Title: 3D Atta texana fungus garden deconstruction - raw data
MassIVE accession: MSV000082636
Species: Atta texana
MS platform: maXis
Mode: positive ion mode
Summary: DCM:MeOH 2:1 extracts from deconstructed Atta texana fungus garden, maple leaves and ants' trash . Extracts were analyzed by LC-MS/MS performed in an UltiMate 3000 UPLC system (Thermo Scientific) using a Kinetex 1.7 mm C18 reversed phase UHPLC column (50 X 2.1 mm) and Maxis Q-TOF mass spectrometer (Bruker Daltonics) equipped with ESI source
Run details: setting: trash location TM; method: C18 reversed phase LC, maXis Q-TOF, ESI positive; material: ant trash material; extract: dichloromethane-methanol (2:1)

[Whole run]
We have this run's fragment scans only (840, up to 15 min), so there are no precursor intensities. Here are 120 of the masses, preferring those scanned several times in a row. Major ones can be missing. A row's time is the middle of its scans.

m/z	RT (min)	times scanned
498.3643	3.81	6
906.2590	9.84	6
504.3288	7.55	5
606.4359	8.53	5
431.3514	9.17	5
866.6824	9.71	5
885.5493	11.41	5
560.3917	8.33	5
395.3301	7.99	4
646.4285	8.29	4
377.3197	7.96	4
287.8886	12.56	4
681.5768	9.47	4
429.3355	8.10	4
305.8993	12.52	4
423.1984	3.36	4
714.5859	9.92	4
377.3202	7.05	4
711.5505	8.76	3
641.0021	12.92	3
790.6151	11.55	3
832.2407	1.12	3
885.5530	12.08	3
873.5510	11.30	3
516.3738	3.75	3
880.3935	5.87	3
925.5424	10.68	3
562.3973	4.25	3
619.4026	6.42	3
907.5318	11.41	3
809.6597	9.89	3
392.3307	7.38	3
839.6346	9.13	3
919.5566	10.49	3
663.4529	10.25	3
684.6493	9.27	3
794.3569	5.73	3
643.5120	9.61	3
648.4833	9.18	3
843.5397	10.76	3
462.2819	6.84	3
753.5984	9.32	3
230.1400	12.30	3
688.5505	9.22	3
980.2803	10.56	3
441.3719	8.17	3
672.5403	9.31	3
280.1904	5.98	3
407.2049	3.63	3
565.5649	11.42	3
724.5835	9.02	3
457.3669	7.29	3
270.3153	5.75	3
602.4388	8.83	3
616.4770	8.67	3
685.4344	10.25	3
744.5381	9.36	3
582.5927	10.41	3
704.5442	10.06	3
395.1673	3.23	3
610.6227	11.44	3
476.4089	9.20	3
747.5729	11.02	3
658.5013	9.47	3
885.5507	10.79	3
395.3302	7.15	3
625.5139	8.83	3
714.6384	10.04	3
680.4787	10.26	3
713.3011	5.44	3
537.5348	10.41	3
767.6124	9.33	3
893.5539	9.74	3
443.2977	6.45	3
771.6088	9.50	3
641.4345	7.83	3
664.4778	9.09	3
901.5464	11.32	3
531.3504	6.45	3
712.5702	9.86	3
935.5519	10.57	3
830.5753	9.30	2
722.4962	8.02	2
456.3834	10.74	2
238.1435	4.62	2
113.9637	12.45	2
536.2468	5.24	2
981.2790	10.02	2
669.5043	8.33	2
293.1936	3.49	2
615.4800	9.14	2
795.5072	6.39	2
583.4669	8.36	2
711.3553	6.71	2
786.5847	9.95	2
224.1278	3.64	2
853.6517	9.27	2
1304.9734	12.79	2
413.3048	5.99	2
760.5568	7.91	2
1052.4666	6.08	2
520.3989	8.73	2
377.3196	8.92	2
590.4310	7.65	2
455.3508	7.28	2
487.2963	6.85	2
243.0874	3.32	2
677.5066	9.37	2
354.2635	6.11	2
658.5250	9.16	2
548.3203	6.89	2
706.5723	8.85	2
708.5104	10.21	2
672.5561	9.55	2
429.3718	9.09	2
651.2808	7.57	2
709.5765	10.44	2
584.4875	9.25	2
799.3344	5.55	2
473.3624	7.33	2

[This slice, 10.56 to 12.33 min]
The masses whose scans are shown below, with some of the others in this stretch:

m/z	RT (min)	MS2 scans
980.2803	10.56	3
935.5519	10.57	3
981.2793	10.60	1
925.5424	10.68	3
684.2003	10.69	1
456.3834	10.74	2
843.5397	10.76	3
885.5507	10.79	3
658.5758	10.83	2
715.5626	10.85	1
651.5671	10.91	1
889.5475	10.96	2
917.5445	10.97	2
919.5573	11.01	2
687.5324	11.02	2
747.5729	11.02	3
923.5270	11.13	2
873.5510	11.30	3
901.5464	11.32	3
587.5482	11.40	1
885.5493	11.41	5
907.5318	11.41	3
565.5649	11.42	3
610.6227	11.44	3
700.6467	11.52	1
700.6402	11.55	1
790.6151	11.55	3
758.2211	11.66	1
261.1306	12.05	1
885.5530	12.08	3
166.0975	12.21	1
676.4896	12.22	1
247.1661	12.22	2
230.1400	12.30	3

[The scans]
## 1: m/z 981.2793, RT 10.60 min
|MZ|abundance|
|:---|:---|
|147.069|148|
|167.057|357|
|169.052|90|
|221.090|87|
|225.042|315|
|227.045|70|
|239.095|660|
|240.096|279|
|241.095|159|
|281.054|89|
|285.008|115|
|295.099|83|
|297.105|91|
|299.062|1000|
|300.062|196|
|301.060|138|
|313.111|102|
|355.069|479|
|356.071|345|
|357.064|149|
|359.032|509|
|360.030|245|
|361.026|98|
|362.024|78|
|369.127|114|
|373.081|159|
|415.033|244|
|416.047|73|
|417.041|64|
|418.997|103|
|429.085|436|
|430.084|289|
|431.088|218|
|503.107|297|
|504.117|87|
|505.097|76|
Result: Reads as siloxane background ion. Estimated probability 0.95.

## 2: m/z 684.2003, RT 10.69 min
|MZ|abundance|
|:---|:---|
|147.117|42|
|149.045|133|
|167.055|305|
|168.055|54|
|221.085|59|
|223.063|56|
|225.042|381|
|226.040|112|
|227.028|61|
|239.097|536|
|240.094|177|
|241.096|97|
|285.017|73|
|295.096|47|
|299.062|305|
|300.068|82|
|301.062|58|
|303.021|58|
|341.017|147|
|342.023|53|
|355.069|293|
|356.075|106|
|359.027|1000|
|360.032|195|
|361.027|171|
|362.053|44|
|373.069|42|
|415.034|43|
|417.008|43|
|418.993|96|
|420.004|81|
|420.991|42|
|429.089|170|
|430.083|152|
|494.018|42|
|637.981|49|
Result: Reads as siloxane background ion. Estimated probability 0.95.

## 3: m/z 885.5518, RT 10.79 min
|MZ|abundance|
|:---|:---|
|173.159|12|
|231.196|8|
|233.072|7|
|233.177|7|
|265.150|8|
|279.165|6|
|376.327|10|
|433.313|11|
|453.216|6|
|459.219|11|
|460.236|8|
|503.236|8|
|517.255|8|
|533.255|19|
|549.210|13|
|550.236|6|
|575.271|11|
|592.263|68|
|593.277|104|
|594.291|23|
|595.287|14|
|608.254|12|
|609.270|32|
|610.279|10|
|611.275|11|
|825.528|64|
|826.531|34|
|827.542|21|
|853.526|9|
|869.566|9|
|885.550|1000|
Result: Ion formula probably C55H73N4O6+. A better scan would help confirm this. Estimated probability 0.83.
Structure candidates for C55H72N4O6 [M+H]+, most likely first:
  CC=C1c2cc3[nH]c4c(c5nc(cc6[nH]c(cc(n2)C1C)c(C(C)=O)c6C)C(C)C5CCC(=O)OCC=C(C)CCCC(C)CCCC(C)CCC=C(C)C)C(C(=O)OC)=C(O)c4c3C (10%)
  CC=C1c2cc3[nH]c4c(c3C)C(=O)C(C(=O)OC)=c4c3nc(cc4[nH]c(cc(n2)C1C)c(=C(C)O)c4C)C(C)C3CCC(=O)OCC=C(C)CCCC(C)CCCC(C)CCC=C(C)C (10%)
  CCC1c2cc3[nH]c4c(c3C)C(=O)C(C(=O)OC)=c4c3nc(cc4[nH]c(cc(n2)C1C)c(=C(C)O)c4C)C(C)C3CCC(=O)OCC=C(C)CCCC(C)CCC=C(C)CCC=C(C)C (7%)
  Pheophytin-b, C=Cc1c(C)c2cc3nc(c4c5[nH]c(cc6nc(cc1[nH]2)C(C=O)=C6CC)c(C)c5C(=O)C4C(=O)OC)C(CCC(=O)OCC=C(C)CCCC(C)CCCC(C)CCCC(C)C)C3C (4%)
  none of these (69%)
Annotated peaks:
  885.550: C55H73N4O6+ (precursor)
  853.526: C54H69N4O5+ (CH4O lost)
  826.531: C54H70N2O5+•
  825.528: C53H69N4O4+ (C2H4O2 lost)
  611.275: C39H37N3O4+•
  609.270: C35H37N4O6+
  593.277: C35H37N4O5+
  550.236: C33H32N3O5+
  549.210: C32H29N4O5+
  533.255: C33H33N4O3+
  460.236: C31H30N3O+
  453.216: C29H29N2O3+
  279.165: C10H23N4O5+
  265.150: C9H21N4O5+
  233.177: C13H21N4+
  231.196: C13H27O3+

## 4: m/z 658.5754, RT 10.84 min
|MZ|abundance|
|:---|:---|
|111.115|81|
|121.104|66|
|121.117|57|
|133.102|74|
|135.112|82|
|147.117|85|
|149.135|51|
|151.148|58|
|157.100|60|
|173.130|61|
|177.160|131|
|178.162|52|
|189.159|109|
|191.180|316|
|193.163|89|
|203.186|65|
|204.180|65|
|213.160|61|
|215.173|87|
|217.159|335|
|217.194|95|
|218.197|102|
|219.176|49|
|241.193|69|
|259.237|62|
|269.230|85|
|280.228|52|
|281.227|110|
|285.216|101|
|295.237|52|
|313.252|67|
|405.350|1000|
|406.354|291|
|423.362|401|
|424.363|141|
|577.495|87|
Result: Ion formula probably C42H76NO4+. A better scan would help confirm this. Much of the strong signal is not assigned to this ion.

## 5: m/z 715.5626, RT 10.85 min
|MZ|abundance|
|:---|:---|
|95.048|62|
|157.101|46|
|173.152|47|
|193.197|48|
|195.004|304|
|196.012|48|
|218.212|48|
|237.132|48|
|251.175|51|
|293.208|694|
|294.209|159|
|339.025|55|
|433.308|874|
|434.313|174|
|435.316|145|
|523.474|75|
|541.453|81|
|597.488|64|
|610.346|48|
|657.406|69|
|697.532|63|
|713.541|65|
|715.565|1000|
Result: C46H76NaO4+; most likely C46H76O4 as [M+Na]+. No structure assigned. Estimated probability 0.70.
Annotated peaks:
  715.565: C46H76NaO4+ (precursor)
  597.488: C39H65O4+
  523.474: C33H63O4+
  293.208: C16H30NaO3+
  157.101: C12H13+

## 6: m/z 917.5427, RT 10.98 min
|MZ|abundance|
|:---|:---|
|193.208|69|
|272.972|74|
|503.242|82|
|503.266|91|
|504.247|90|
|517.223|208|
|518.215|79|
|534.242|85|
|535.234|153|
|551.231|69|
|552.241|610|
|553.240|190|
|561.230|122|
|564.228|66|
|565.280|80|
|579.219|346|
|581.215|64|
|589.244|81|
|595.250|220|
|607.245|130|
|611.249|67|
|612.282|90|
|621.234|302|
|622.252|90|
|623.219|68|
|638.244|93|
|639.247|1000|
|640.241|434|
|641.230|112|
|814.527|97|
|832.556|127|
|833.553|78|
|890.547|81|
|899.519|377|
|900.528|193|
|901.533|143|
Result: Ion formula probably C55H73N4O8+. Estimated probability 0.59.
Annotated peaks:
  833.553: C52H73N4O5+ (C3O3 lost)
  639.247: C35H35N4O8+
  622.252: C36H36N3O7+
  621.234: C35H33N4O7+
  611.249: C34H35N4O7+
  607.245: C36H35N2O7+
  589.244: C35H33N4O5+
  581.215: C35H33O8+
  553.240: C29H35N3O8+•
  552.241: C37H32N2O3+•
  551.231: C32H31N4O5+
  518.215: C30H32NO7+

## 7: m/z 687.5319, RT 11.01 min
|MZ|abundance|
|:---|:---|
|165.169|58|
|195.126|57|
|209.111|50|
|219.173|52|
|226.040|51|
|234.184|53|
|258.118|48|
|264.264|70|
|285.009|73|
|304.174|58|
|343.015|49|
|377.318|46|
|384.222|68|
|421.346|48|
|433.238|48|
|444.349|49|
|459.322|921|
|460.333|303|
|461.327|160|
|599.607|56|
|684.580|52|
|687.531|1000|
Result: C44H72NaO4+; most likely C44H72O4 as [M+Na]+. No structure assigned. Another ion of the same compound would help confirm this. Estimated probability 0.70.
Annotated peaks:
  687.531: C44H72NaO4+ (precursor)
  460.333: C30H45NaO2+•
  459.322: C30H44NaO2+
  219.173: C15H23O+

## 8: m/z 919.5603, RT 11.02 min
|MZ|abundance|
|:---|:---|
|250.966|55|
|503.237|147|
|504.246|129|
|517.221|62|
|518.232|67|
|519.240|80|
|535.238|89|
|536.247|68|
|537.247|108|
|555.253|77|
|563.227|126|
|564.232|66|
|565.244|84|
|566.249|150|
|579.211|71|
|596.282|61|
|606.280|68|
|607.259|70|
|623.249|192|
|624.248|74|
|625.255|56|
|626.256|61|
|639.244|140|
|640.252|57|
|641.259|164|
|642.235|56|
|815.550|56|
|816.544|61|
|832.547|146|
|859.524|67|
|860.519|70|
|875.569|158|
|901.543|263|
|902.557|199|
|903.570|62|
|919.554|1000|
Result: Ion formula probably C55H75N4O8+. A better scan would help confirm this. Estimated probability 0.58.
Structure candidates for C55H74N4O8 [M+H]+, most likely first:
  C=CC1=C(C)C2=NC1=CC1=NC(=C(CC)C1=CO)C=C1N=C(C(C(=O)O)=C1C)C(C(O)(O)C(C)=O)=C1NC(=C2)C(C)C1CCC(=O)OCC=C(C)CCCC(C)CCCC(C)CCCC(C)C (17%)
  none of these (83%)
Annotated peaks:
  919.554: C55H75N4O8+ (precursor)
  902.557: C55H74N4O7+•
  901.543: C55H73N4O7+ (H2O lost)
  875.569: C54H75N4O6+ (CO2 lost)
  860.519: C53H70N3O7+ (C2H5NO lost)
  859.524: C54H71N2O7+ (CH4N2O lost)
  815.550: C52H71N4O4+
  641.259: C35H37N4O8+
  640.252: C35H36N4O8+•
  639.244: C35H35N4O8+
  624.248: C36H36N2O8+•
  623.249: C35H35N4O7+
  607.259: C37H37NO7+•
  606.280: C33H40N3O8+
  596.282: C31H40N4O8+•
  579.211: C34H31N2O7+
  566.249: C30H36N3O8+
  565.244: C33H33N4O5+
  564.232: C30H34N3O8+
  563.227: C33H31N4O5+
  555.253: C38H35O4+
  518.232: C34H32NO4+

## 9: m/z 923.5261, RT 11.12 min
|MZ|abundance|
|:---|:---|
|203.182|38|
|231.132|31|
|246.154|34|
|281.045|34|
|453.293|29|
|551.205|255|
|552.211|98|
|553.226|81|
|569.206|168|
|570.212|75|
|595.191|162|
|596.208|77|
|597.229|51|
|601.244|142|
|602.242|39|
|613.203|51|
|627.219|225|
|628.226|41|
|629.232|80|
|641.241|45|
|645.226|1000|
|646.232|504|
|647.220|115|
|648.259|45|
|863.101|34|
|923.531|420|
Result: Ion formula probably C55H72N4NaO7+. Another ion of the same compound would help confirm this.

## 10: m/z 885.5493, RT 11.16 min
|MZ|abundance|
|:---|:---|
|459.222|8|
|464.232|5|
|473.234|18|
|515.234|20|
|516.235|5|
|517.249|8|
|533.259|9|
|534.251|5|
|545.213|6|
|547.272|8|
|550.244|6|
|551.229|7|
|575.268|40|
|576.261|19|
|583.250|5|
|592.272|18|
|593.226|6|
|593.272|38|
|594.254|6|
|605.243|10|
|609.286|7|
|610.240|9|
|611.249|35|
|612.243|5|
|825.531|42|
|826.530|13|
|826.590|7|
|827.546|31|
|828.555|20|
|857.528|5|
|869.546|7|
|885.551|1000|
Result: Ion formula probably C55H73N4O6+. A better scan would help confirm this. Estimated probability 0.79.
Structure candidates for C55H72N4O6 [M+H]+, most likely first:
  CC=C1c2cc3[nH]c4c(c3C)C(=O)C(C(=O)OC)=c4c3nc(cc4[nH]c(cc(n2)C1C)c(=C(C)O)c4C)C(C)C3CCC(=O)OCC=C(C)CCCC(C)CCCC(C)CCC=C(C)C (15%)
  CCC1c2cc3[nH]c4c(c3C)C(=O)C(C(=O)OC)=c4c3nc(cc4[nH]c(cc(n2)C1C)c(=C(C)O)c4C)C(C)C3CCC(=O)OCC=C(C)CCCC(C)CCC=C(C)CCC=C(C)C (4%)
  CC=C1c2cc3[nH]c4c(c5nc(cc6[nH]c(cc(n2)C1C)c(C(C)=O)c6C)C(C)C5CCC(=O)OCC=C(C)CCCC(C)CCCC(C)CCC=C(C)C)C(C(=O)OC)=C(O)c4c3C (4%)
  none of these (77%)
Annotated peaks:
  885.551: C55H73N4O6+ (precursor)
  828.555: C53H72N4O4+•
  827.546: C53H71N4O4+ (C2H2O2 lost)
  826.530: C54H70N2O5+•
  825.531: C53H69N4O4+ (C2H4O2 lost)
  593.272: C35H37N4O5+
  583.250: C39H35O5+
  576.261: C36H36N2O5+•
  575.268: C37H37NO5+•
  551.229: C32H31N4O5+
  550.244: C34H34N2O5+•
  547.272: C34H35N4O3+
  534.251: C34H34N2O4+•
  517.249: C34H33N2O3+
  515.234: C34H31N2O3+
  464.232: C30H30N3O2+
  459.222: C23H31N4O6+

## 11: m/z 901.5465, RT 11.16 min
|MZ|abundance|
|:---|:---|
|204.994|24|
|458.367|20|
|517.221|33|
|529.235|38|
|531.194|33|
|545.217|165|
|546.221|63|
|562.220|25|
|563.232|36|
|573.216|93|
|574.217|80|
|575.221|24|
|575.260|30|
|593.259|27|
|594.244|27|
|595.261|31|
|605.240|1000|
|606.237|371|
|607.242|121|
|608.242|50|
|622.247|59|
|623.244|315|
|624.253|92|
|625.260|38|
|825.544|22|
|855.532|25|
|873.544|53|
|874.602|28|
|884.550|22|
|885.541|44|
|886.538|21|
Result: [M+H]+ of C55H72N4O7; a weak lead is C=Cc1c(C)c2cc3nc(c4c5[nH]c(cc6nc(cc1[nH]2)C(C=O)=C6CC)c(C)c5C(=O)C4(O)C(=O)OC)C(CCC(=O)OCC=C(C)CCCC(C)CCCC(C)CCCC(C)C)C3C or something close to it. Estimated probability 0.51. Class: Tetrapyrroles and derivatives.
Annotated peaks:
  606.237: C36H34N2O7+•
  605.240: C35H33N4O6+
  545.217: C33H29N4O4+

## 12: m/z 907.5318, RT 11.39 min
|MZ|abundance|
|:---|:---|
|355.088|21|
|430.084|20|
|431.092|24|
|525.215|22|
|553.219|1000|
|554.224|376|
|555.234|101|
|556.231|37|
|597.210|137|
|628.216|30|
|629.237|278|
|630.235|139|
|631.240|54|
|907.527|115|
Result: Ion formula probably C55H72N4NaO6+. Estimated probability 0.51.
Structure candidates for C55H72N4O6 [M+Na]+, most likely first:
  Pheophytin-b, C=Cc1c(C)c2cc3nc(c4c5[nH]c(cc6nc(cc1[nH]2)C(C=O)=C6CC)c(C)c5C(=O)C4C(=O)OC)C(CCC(=O)OCC=C(C)CCCC(C)CCCC(C)CCCC(C)C)C3C (12%)
  none of these (88%)
Annotated peaks:
  907.527: C55H72N4NaO6+ (precursor)
  597.210: C34H30N4NaO5+
  553.219: C33H30N4NaO3+

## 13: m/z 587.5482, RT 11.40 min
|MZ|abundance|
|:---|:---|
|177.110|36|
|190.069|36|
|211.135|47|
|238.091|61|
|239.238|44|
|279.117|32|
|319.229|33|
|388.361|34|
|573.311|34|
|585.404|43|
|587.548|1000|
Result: Ion formula C36H72N2NaO2+; adduct and structure open. Another ion of the same compound would help confirm this.

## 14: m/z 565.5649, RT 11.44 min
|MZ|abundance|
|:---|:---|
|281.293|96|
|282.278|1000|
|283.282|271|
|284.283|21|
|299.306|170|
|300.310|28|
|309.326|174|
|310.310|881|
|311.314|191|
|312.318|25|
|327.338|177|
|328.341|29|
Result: [M+H]+ of C36H72N2O2; probably N-[2-(hexadecanoylamino)ethyl]octadecanamide, CCCCCCCCCCCCCCCCCC(=O)NCCNC(=O)CCCCCCCCCCCCCCC or a near isomer. Estimated probability 0.73. Class: Fatty Acyls.
Annotated peaks:
  327.338: C20H43N2O+
  310.310: C20H40NO+
  309.326: C20H41N2+
  299.306: C18H39N2O+
  282.278: C18H36NO+

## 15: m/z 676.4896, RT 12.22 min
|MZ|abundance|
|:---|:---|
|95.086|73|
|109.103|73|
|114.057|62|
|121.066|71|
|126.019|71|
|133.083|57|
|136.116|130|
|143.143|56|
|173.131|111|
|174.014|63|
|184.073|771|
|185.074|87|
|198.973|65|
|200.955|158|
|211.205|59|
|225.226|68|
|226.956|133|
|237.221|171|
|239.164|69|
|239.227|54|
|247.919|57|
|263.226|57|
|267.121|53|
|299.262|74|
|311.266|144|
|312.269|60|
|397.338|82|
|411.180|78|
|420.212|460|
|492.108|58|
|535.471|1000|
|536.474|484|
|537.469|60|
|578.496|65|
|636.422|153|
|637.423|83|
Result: Ion formula C36H71NO8P+; adduct and structure open. Estimated probability 0.97. Class: Glycerophospholipids. A better scan would help confirm this.
Annotated peaks:
  535.471: C34H63O4+
  267.121: C14H19O5+
  239.164: C14H23O3+
  237.221: C16H29O+
  211.205: C14H27O+
  184.073: C5H15NO4P+
  143.143: C9H19O+
  126.019: C5H4NO3+
  95.086: C7H11+

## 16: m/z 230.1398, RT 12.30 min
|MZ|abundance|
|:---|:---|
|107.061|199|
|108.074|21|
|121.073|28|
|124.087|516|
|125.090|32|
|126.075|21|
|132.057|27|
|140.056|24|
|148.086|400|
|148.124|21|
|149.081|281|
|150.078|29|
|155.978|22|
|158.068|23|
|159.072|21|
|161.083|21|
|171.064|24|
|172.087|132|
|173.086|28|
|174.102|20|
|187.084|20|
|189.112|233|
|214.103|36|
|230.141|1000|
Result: Ion formula C12H16N5+; adduct and structure open. Estimated probability 1.00. Class: Diazines.
Annotated peaks:
  230.141: C12H16N5+ (precursor)
  189.112: C10H13N4+ (C2H3N lost)
  172.087: C10H10N3+ (C2H6N2 lost)
  161.083: C8H9N4+ (C4H7N lost)
  150.078: C6H8N5+ (C6H8 lost)
  149.081: C7H9N4+ (C5H7N lost)
  148.086: C8H10N3+ (C4H6N2 lost)
  124.087: C6H10N3+
  107.061: C6H7N2+

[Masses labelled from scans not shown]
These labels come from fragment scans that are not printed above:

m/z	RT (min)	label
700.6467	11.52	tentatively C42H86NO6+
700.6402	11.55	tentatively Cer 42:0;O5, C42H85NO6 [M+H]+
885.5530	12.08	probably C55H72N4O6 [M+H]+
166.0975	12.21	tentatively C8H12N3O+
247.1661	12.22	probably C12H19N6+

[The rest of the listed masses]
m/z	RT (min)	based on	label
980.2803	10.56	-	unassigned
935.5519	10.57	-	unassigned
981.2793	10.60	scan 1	probably a siloxane background ion
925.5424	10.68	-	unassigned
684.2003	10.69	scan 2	probably a siloxane background ion
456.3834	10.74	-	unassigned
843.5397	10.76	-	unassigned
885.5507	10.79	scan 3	tentatively C55H73N4O6+
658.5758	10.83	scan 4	tentatively C42H76NO4+ (the spectrum may be mixed)
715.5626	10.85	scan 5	probably C46H76O4 [M+Na]+
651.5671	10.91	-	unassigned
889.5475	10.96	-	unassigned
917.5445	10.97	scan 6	tentatively C55H73N4O8+
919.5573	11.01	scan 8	tentatively C55H75N4O8+
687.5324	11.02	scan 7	probably C44H72O4 [M+Na]+
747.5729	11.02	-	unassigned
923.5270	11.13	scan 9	tentatively C55H72N4NaO7+
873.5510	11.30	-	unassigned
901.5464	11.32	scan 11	tentatively C=Cc1c(C)c2cc3nc(c4c5[nH]c(cc6nc(cc1[nH]2)C(C=O)=C6CC)c(C)c5C(=O)C4(O)C(=O)OC)C(CCC(=O)OCC=C(C)CCCC(C)CCCC(C)CCCC(C)C)C3C or an isomer, C55H72N4O7 [M+H]+
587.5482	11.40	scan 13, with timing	probably [M+Na]+ of the molecule that gives 565.5649 (likely N-[2-(hexadecanoylamino)ethyl]octadecanamide or an isomer), usually a lab contaminant
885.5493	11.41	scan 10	tentatively C55H73N4O6+
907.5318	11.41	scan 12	tentatively C55H72N4NaO6+
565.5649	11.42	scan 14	likely N-[2-(hexadecanoylamino)ethyl]octadecanamide or an isomer, C36H72N2O2 [M+H]+, usually a lab contaminant
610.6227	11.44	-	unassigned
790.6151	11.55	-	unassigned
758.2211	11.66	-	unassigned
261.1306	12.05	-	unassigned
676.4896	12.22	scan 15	probably C36H71NO8P+
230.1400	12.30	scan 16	C12H16N5+

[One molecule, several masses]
- At 11.42 min, 2 masses probably come from one molecule, likely N-[2-(hexadecanoylamino)ethyl]octadecanamide or an isomer (C36H72N2O2), usually a lab contaminant: 565.5649 [M+H]+ and 587.5482 [M+Na]+.